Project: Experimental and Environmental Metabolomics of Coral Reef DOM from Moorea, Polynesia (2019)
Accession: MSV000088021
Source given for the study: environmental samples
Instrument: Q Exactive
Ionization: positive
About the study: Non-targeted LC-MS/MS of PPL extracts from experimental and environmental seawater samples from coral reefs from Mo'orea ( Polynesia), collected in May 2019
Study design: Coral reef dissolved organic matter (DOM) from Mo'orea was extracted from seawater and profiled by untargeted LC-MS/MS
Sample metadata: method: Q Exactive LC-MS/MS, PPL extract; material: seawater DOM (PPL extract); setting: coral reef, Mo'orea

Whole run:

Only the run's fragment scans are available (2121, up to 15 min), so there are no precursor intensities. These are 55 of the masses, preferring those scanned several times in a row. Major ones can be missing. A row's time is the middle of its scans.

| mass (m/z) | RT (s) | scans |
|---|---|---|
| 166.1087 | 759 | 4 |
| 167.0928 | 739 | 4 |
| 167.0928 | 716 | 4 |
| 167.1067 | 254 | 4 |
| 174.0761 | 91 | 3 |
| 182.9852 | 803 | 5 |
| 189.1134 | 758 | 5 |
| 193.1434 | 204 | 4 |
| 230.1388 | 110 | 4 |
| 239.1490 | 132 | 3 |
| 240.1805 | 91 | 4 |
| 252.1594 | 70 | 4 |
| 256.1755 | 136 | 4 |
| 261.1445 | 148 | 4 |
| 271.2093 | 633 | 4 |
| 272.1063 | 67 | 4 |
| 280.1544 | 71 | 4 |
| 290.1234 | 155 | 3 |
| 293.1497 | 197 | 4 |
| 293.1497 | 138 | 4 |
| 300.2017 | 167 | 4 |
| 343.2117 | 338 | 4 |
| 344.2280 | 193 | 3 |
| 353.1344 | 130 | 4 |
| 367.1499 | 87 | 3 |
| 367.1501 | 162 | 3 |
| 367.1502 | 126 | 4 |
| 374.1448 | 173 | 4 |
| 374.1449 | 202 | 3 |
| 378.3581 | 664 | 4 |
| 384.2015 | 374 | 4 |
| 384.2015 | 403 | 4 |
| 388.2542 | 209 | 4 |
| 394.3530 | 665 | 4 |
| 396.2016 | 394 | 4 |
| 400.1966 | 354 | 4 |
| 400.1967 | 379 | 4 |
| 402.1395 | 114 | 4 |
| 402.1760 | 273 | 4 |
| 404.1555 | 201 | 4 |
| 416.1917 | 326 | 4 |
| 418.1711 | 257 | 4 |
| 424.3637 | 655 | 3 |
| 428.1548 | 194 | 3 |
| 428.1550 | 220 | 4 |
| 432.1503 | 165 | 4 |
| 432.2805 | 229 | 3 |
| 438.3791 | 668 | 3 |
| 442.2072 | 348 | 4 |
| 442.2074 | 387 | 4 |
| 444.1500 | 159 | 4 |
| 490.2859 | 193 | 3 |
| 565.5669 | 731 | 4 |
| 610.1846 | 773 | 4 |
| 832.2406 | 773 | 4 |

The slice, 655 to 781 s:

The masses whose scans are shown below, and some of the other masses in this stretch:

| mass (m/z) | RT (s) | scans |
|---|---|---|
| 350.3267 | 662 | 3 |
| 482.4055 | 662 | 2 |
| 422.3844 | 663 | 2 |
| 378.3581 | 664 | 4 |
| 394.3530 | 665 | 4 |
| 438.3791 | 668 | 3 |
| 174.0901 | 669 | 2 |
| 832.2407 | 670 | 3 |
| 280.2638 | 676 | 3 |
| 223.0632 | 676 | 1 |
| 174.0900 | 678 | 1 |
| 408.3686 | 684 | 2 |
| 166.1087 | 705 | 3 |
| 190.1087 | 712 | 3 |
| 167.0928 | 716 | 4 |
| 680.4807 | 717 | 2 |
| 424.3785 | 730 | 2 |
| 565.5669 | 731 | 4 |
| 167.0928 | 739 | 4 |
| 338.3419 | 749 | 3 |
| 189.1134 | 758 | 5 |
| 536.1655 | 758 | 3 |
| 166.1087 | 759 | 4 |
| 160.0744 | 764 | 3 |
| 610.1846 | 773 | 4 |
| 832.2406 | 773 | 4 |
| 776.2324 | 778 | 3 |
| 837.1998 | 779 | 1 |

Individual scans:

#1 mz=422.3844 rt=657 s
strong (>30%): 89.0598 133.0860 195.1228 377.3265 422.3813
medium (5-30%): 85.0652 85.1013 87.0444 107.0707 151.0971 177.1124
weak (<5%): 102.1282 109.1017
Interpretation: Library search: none. No formula scored well. Losses from the precursor: C2H7N to 377.3265. Fragments with one fitting formula: 133.0860 C6H13O3+, 107.0707 C4H11O3+, 89.0598 C4H9O2+, 87.0444 C4H7O2+, 85.1013 C6H13+, 85.0652 C5H9O+. Often a marker: 133.0860 (polyethylene glycol unit), 89.0598 (polyethylene glycol unit); isomers are possible.

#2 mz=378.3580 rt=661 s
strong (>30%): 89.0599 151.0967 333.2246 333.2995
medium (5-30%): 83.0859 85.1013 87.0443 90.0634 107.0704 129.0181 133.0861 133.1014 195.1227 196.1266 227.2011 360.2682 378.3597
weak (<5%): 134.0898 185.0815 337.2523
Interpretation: Tentatively 2-[2-(2-pentadecoxyethoxy)ethoxy]ethanol, CCCCCCCCCCCCCCCOCCOCCOCCO or a related isomer (C21H44O4, [M+NH4]+). Estimated probability 0.51.
Structure candidates for C21H44O4 [M+NH4]+, most likely first:
  2-[2-(2-pentadecoxyethoxy)ethoxy]ethanol, CCCCCCCCCCCCCCCOCCOCCOCCO (0.23)
  not listed (0.77)
Peak assignments:
  378.3597 precursor
  333.2995 C19H41O4+ loss of C2H7N
  151.0967 C6H15O4+
  133.1014 C10H13+
  107.0704 C4H11O3+
  87.0443 C4H7O2+
  85.1013 C6H13+
  83.0859 C6H11+

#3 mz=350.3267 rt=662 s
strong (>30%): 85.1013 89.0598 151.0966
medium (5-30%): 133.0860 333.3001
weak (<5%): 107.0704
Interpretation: Tentatively 2-[2-(2-tridecoxyethoxy)ethoxy]ethanol, CCCCCCCCCCCCCOCCOCCOCCO or a related isomer (C19H40O4, [M+NH4]+). Estimated probability 0.57.
Peak assignments:
  333.3001 C19H41O4+ loss of NH3
  151.0966 C6H15O4+ loss of C13H29N
  107.0704 C4H11O3+
  85.1013 C6H13+

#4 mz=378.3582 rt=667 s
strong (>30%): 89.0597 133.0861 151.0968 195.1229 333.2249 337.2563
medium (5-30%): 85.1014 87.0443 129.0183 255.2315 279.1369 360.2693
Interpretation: Tentatively 2-[2-(2-pentadecoxyethoxy)ethoxy]ethanol, CCCCCCCCCCCCCCCOCCOCCOCCO or a related isomer (C21H44O4, [M+NH4]+). Estimated probability 0.54.
Peak assignments:
  151.0968 C6H15O4+
  87.0443 C4H7O2+
  85.1014 C6H13+

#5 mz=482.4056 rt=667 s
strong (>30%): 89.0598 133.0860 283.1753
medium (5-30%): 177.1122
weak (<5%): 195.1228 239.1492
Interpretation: Likely formula C25H52O7 ([M+NH4]+, ion C25H56NO7+). Estimated probability 0.89. Class: Organooxygen compounds.
Structure candidates for C25H52O7 [M+NH4]+, most likely first:
  CCCCCCCCCCCCCOCCOCCOCCOCCOCCOCCO (0.27)
  CCCCCCCCCCCC(C)OCCOCCOCCOCCOCCOCCO (in silico) (0.08)
  not listed (0.65)
Peak assignments:
  283.1753 C12H27O7+ loss of C13H29N
  239.1492 C10H23O6+
  195.1228 C8H19O5+

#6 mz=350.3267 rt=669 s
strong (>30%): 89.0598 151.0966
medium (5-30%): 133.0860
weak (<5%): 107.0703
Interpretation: Tentatively 2-[2-(2-tridecoxyethoxy)ethoxy]ethanol, CCCCCCCCCCCCCOCCOCCOCCO or a related isomer (C19H40O4, [M+NH4]+). Estimated probability 0.50.
Peak assignments:
  151.0966 C6H15O4+ loss of C13H29N
  107.0703 C4H11O3+

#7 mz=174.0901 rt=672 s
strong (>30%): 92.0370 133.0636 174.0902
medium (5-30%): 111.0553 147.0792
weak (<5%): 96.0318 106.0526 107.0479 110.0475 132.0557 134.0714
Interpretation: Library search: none. No formula scored well. Losses from the precursor: HCN to 147.0792. Fragments with one fitting formula: 134.0714 C7H8N3+, 132.0557 C7H6N3+.

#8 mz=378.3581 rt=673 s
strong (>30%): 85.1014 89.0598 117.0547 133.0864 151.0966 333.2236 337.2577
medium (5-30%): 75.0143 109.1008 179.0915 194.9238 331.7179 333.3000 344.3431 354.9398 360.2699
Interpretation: Likely formula C21H44O4 ([M+NH4]+, ion C21H48NO4+). This scan alone may not settle the call. Estimated probability 0.83.
Structure candidates for C21H44O4 [M+NH4]+, most likely first:
  2-[2-(2-pentadecoxyethoxy)ethoxy]ethanol, CCCCCCCCCCCCCCCOCCOCCOCCO (0.43)
  not listed (0.57)
Peak assignments:
  333.3000 C19H41O4+ loss of C2H7N
  151.0966 C6H15O4+
  117.0547 C5H9O3+
  109.1008 C8H13+
  85.1014 C6H13+

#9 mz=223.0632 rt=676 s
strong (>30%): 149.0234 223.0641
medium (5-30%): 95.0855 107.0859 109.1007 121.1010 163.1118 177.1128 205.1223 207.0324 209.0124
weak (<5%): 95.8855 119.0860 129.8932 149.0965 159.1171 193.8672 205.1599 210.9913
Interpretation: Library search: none. No formula scored well. Fragments with one fitting formula: 119.0860 C9H11+, 107.0859 C8H11+, 95.0855 C7H11+.

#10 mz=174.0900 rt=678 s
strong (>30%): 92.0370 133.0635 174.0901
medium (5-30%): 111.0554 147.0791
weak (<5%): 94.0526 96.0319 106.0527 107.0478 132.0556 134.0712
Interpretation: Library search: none. No formula scored well. Losses from the precursor: HCN to 147.0791. Fragments with one fitting formula: 134.0712 C7H8N3+, 132.0556 C7H6N3+.

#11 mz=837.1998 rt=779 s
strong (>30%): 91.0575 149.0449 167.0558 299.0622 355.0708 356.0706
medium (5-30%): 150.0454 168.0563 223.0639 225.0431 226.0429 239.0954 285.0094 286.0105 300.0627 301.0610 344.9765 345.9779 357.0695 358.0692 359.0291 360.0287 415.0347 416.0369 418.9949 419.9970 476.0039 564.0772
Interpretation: Likely siloxane background ion. Estimated probability 0.95.

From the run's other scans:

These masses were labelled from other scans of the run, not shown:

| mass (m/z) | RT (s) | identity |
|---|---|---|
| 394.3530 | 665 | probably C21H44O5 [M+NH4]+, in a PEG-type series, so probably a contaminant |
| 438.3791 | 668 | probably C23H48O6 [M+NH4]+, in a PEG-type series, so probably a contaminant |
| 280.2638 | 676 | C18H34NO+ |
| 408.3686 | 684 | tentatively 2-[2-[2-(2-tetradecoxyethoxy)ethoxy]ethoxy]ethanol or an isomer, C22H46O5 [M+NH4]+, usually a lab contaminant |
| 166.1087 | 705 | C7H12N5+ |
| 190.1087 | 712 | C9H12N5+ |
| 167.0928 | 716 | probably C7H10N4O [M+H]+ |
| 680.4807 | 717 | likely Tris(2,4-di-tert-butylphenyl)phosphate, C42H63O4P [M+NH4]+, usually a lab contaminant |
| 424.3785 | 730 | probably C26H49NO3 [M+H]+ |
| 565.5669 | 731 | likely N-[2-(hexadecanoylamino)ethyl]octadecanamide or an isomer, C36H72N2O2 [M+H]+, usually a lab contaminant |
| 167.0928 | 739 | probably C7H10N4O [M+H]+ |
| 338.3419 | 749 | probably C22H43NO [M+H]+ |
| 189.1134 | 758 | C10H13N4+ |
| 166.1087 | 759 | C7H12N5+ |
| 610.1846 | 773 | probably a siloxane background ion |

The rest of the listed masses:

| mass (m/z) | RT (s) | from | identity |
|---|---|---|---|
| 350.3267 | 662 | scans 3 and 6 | tentatively 2-[2-(2-tridecoxyethoxy)ethoxy]ethanol or an isomer, C19H40O4 [M+NH4]+, usually a lab contaminant |
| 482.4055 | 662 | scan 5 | probably C25H52O7 [M+NH4]+, in a PEG-type series, so probably a contaminant |
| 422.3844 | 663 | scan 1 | unknown |
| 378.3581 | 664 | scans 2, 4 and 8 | tentatively 2-[2-(2-pentadecoxyethoxy)ethoxy]ethanol or an isomer, C21H44O4 [M+NH4]+, usually a lab contaminant |
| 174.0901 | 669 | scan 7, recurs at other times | unknown (perhaps background, or a peak's tail) |
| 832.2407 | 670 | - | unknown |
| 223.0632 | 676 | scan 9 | unknown |
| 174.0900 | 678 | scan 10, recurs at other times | unknown (perhaps background, or a peak's tail) |
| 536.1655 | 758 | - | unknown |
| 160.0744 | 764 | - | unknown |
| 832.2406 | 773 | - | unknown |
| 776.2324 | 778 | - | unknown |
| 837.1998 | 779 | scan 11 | probably a siloxane background ion |